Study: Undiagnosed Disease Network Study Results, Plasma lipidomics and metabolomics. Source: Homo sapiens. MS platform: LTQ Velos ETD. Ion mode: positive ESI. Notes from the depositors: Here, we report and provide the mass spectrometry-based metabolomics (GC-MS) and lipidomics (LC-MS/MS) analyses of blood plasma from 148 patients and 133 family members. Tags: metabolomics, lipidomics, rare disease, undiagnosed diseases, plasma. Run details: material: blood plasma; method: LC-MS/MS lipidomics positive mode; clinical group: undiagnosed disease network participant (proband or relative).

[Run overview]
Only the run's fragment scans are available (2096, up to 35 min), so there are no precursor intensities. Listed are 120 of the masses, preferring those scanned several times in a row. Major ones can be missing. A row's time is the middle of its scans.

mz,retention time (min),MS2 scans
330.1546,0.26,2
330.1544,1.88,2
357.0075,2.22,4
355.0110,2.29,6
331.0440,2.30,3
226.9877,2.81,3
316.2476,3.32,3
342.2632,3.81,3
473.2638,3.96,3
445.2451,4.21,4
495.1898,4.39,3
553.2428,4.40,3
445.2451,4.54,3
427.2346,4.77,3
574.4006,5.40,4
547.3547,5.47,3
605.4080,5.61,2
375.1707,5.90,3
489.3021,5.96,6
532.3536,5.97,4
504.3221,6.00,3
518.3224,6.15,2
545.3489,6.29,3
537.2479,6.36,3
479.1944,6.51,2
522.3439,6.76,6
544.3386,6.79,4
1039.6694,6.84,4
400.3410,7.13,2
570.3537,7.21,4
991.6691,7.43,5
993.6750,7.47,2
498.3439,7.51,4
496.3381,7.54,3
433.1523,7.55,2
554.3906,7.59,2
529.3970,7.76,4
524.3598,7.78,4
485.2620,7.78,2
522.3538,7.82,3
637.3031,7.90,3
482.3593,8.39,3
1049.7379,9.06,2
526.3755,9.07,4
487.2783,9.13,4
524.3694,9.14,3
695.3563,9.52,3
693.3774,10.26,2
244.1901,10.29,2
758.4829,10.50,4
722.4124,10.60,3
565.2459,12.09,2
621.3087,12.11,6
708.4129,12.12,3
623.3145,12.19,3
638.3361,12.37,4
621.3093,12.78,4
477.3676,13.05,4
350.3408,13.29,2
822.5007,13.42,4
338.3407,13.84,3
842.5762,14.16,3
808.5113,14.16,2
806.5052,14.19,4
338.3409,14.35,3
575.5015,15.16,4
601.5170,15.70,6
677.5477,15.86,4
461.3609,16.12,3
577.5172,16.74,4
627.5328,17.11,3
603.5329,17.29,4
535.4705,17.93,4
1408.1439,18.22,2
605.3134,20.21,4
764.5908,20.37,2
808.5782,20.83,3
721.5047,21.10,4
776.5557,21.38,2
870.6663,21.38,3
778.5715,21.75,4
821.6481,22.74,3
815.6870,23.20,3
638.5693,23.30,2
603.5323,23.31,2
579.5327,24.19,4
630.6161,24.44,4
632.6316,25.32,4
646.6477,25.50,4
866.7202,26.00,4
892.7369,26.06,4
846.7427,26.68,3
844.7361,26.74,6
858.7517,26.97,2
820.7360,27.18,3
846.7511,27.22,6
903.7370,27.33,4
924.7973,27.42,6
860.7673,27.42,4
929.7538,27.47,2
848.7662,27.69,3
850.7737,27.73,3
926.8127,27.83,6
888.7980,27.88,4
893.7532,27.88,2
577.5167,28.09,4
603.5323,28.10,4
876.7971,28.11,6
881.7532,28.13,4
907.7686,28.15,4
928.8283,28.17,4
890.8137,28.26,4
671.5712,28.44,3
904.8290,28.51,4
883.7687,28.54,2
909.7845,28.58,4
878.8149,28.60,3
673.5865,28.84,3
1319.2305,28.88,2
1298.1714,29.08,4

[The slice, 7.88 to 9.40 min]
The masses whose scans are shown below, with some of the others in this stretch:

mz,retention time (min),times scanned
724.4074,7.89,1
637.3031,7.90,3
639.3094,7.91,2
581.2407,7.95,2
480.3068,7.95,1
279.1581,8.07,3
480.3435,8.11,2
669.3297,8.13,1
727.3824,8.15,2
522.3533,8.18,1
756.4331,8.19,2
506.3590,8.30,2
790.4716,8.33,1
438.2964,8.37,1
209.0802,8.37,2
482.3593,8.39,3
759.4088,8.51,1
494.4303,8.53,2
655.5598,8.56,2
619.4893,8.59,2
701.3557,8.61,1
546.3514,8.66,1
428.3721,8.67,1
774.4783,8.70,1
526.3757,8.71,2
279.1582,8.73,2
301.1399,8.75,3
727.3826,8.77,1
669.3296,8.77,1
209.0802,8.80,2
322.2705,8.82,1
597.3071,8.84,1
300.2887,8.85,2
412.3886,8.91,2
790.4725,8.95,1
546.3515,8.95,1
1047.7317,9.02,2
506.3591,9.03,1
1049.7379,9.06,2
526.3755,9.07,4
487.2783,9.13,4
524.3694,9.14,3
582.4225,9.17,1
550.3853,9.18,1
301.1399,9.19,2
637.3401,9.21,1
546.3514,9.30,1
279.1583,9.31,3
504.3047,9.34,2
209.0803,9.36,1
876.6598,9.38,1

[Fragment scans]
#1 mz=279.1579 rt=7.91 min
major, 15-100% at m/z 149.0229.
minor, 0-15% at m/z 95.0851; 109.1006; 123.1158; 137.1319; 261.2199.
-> [M+H]+ of C16H22O4; a weak lead is Dibutyl phthalate, CCCCOC(=O)c1ccccc1C(=O)OCCCC or something close to it. Confidence 0.51. Likely class: Benzene and substituted derivatives.
Assigned peaks:
- 95.0851 C7H11+
- 137.1319 C10H17+
- 149.0229 C8H5O3+

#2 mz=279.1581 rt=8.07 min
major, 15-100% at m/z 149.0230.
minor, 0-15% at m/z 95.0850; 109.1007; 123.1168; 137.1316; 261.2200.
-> [M+H]+ of C16H22O4; a weak lead is Dibutyl phthalate, CCCCOC(=O)c1ccccc1C(=O)OCCCC or something close to it. Confidence 0.51. Likely class: Benzene and substituted derivatives.
Assigned peaks:
- 95.0850 C7H11+
- 109.1007 C8H13+
- 123.1168 C9H15+
- 149.0230 C8H5O3+

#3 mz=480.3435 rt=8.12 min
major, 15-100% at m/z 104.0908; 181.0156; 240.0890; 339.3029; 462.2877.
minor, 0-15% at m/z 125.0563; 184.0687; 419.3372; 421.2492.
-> Tentative composition C24H51NO6P+. A better scan would help confirm this.

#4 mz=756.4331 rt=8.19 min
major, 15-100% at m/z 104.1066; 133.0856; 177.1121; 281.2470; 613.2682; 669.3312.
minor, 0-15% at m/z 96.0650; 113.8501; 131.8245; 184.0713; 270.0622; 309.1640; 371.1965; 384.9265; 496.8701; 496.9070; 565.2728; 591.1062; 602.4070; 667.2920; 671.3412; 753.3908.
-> Low-mass fragments fit 133.0856 C6H13O3+, 104.1066 C5H14NO+. Commonly read as 133.0856 (polyethylene glycol unit), 104.1066 (choline), though other structures fit. No confident formula. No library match.

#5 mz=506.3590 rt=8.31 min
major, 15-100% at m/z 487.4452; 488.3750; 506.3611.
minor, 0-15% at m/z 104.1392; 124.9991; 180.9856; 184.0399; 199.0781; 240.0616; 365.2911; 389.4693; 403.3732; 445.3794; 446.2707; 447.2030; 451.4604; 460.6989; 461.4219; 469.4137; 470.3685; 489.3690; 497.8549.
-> Ion formula C26H53NO6P+; adduct and structure open. A better scan would help confirm this.

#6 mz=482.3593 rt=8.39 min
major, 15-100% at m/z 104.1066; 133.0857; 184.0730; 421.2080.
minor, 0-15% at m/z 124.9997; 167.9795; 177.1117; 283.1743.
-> Probably LPC O-16:0, C24H52NO6P, as [M+H]+. Confidence 0.76.
Assigned peaks:
- 104.1066 C5H14NO+
- 184.0730 C5H15NO4P+

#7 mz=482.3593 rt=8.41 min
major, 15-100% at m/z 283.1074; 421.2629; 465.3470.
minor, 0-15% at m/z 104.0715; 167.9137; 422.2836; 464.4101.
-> Ion formula C24H53NO6P+; adduct and structure open. A better scan would help confirm this. Some main peaks are unassigned, so the spectrum may be mixed.

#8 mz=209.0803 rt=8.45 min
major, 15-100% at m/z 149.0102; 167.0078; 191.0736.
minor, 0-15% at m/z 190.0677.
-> Tentative composition C11H13O4+. A better scan would help confirm this. Some main peaks are unassigned, so the spectrum may be mixed.

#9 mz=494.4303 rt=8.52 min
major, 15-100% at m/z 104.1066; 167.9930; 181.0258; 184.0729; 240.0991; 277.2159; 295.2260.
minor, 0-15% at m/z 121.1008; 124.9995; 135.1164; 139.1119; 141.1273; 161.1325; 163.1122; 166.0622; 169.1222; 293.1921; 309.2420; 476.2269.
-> Low-mass fragments fit 169.1222 C10H17O2+, 141.1273 C9H17O+, 104.1066 C5H14NO+. Commonly read as 104.1066 (choline), though other structures fit. No confident formula. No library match.

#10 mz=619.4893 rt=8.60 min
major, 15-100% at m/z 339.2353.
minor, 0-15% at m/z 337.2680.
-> Tentative composition C36H68NaO6+. A better scan would help confirm this. Some main peaks are unassigned, so the spectrum may be mixed.

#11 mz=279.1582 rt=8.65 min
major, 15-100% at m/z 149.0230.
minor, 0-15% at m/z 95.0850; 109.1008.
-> [M+H]+ of C16H22O4; a weak lead is Dibutyl phthalate, CCCCOC(=O)c1ccccc1C(=O)OCCCC or something close to it. Confidence 0.52.
Assigned peaks:
- 149.0230 C8H5O3+

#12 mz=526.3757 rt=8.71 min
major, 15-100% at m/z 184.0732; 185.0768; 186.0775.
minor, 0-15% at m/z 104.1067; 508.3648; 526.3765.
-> Ion formula C26H55NO7P+; adduct and structure open. Confidence 0.91. Likely class: Glycerophospholipids. What was isolated is the M+2 isotope of that ion.

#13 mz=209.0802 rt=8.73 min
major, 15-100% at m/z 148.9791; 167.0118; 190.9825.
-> Tentative composition C11H13O4+. Some main peaks are unassigned, so the spectrum may be mixed.

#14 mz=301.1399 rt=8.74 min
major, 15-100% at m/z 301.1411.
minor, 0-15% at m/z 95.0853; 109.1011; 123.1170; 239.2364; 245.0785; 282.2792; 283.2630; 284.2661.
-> Tentative composition C16H22NaO4+.

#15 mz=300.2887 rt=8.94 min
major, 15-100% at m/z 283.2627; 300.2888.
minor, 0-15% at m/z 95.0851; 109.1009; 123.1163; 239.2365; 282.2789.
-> Likely Palmitoylethanolamide, CCCCCCCCCCCCCCCC(=O)NCCO or a close isomer (C18H37NO2, [M+H]+). Confidence 0.74. Likely class: Organonitrogen compounds.
Assigned peaks:
- 95.0851 C7H11+
- 109.1009 C8H13+
- 239.2365 C16H31O+ loss of C2H7NO
- 282.2789 C18H36NO+ loss of H2O
- 283.2627 C18H35O2+ loss of NH3
- 300.2888 C18H38NO2+ (precursor)

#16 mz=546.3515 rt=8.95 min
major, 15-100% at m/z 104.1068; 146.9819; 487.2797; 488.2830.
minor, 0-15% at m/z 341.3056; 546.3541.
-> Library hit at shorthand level: LPC 18:0 | C26H54NO7P | [M+Na]+.
Assigned peaks:
- 104.1068 C5H14NO+
- 146.9819 C2H5NaO4P+
- 341.3056 C21H41O3+
- 487.2797 C23H45NaO7P+ loss of C3H9N
- 546.3541 C26H54NNaO7P+ (precursor)

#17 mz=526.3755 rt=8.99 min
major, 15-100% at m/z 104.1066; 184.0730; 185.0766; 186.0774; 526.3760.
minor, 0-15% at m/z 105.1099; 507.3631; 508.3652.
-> Ion formula C26H55NO7P+; adduct and structure open. Confidence 0.97. Likely class: Glycerophospholipids. What was isolated is the M+2 isotope of that ion.

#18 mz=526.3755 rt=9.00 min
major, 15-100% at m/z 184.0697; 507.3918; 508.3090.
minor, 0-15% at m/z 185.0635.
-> Ion formula C26H55NO7P+; adduct and structure open. What was isolated is the M+2 isotope of that ion.

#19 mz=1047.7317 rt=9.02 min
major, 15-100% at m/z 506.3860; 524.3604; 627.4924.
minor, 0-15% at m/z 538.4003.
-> Comes out with scan 16, and together they fit one molecule, C26H54NO7P, as [M+Na]+ there and [2M+H]+ here. So this ion is probably C52H109N2O14P2+.

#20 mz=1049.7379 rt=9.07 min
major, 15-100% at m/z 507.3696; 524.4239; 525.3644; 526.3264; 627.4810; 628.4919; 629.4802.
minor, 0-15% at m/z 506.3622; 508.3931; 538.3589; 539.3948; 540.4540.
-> Tentative composition C52H109N2O14P2+. What was isolated is the M+2 isotope of that ion.

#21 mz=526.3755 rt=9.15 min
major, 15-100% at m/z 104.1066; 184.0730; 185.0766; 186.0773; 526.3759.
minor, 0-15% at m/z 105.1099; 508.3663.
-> Ion formula C26H55NO7P+; adduct and structure open. Confidence 0.96. Likely class: Glycerophospholipids. What was isolated is the M+2 isotope of that ion.

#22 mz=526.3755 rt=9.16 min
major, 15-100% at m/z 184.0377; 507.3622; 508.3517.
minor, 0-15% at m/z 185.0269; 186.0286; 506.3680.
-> Tentative composition C26H55NO7P+. What was isolated is the M+2 isotope of that ion. Confidence 0.51.

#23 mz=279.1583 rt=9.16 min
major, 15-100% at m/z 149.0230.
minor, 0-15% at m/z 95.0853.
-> [M+H]+ of C16H22O4; a weak lead is Dibutyl phthalate, CCCCOC(=O)c1ccccc1C(=O)OCCCC or something close to it. Confidence 0.52. Likely class: Benzene and substituted derivatives.
Assigned peaks:
- 149.0230 C8H5O3+

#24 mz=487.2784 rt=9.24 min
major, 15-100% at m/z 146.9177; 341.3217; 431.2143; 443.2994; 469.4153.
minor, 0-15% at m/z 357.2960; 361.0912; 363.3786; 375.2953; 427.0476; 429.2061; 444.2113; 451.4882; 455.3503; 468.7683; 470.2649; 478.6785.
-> Tentative composition C23H45NaO7P+. A better scan would help confirm this.

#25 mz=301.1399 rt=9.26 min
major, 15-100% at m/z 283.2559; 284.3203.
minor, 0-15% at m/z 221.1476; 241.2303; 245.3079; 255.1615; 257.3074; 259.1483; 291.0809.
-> Ion formula C16H22NaO4+; adduct and structure open. This ion alone may not settle the call.

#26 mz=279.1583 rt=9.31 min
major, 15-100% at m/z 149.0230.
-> Ion C16H23O4+, likely [M+H]+ of C16H22O4; structure open. Confidence 0.87. Likely class: Benzene and substituted derivatives.
Assigned peaks:
- 149.0230 C8H5O3+

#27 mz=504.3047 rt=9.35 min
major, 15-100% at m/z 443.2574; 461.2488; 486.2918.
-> Ion formula C23H48NNaO7P+; adduct and structure open. A better scan would help confirm this.

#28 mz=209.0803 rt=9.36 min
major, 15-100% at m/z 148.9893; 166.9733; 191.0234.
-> Tentative composition C11H13O4+. A better scan would help confirm this. Some main peaks are unassigned, so the spectrum may be mixed.

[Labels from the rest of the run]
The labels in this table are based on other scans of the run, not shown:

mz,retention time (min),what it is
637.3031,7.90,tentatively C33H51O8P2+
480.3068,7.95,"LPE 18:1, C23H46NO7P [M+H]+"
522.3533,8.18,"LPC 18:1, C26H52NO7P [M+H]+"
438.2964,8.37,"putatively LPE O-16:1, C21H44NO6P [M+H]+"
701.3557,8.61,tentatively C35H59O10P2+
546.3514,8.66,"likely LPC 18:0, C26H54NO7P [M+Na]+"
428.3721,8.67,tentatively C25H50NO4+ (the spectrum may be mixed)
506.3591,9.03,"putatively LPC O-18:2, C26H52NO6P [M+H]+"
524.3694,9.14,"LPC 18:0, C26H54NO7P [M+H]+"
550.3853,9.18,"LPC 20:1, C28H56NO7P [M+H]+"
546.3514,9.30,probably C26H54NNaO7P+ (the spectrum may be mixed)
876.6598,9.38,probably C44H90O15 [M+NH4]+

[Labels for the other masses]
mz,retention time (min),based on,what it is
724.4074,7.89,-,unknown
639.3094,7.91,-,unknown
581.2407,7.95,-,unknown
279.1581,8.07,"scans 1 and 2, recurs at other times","tentatively Dibutyl phthalate or an isomer, C16H22O4 [M+H]+, usually a lab contaminant (perhaps background, or a peak's tail)"
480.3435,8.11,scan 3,tentatively C24H51NO6P+
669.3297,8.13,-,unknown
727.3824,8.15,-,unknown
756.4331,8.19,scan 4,unknown
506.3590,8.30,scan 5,probably C26H53NO6P+
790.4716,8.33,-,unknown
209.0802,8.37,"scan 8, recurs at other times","tentatively C11H13O4+ (the spectrum may be mixed) (perhaps background, or a peak's tail)"
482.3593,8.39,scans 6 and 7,"likely LPC O-16:0, C24H52NO6P [M+H]+"
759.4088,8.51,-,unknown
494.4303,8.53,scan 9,unknown
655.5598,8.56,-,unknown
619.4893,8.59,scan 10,tentatively C36H68NaO6+ (the spectrum may be mixed)
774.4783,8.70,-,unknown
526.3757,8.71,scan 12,perhaps an isotope peak of C26H55NO7P+
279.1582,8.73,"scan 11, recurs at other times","tentatively Dibutyl phthalate or an isomer, C16H22O4 [M+H]+, usually a lab contaminant (perhaps background, or a peak's tail)"
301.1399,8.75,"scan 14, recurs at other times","tentatively C16H22NaO4+ (perhaps background, or a peak's tail)"
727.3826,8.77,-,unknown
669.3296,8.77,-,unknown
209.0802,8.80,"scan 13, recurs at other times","tentatively C11H13O4+ (the spectrum may be mixed) (perhaps background, or a peak's tail)"
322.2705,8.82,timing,probably [M+Na]+ of the molecule that gives 300.2887 (likely Palmitoylethanolamide or an isomer)
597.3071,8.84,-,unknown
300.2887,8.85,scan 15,"likely Palmitoylethanolamide or an isomer, C18H37NO2 [M+H]+"
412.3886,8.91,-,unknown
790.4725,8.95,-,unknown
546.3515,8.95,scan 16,"putatively LPC 18:0, C26H54NO7P [M+Na]+"
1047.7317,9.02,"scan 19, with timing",probably [2M+H]+ of the molecule that gives 546.3515 (putatively LPC 18:0)
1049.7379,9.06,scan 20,perhaps an isotope peak of C52H109N2O14P2+
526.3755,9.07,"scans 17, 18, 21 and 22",perhaps an isotope peak of C26H55NO7P+
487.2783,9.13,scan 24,tentatively C23H45NaO7P+
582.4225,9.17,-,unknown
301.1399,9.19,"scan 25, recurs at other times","probably C16H22NaO4+ (perhaps background, or a peak's tail)"
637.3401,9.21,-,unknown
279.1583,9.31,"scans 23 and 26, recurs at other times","tentatively Dibutyl phthalate or an isomer, C16H22O4 [M+H]+, usually a lab contaminant (perhaps background, or a peak's tail)"
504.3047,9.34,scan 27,probably C23H48NNaO7P+
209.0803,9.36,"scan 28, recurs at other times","tentatively C11H13O4+ (the spectrum may be mixed) (perhaps background, or a peak's tail)"

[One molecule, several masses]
- At 8.85 min, 2 masses probably come from one molecule, likely Palmitoylethanolamide or an isomer (C18H37NO2): 300.2887 [M+H]+ and 322.2705 [M+Na]+.
- At 8.95 min, 2 masses probably come from one molecule, putatively LPC 18:0 (C26H54NO7P): 546.3515 [M+Na]+ and 1047.7317 [2M+H]+.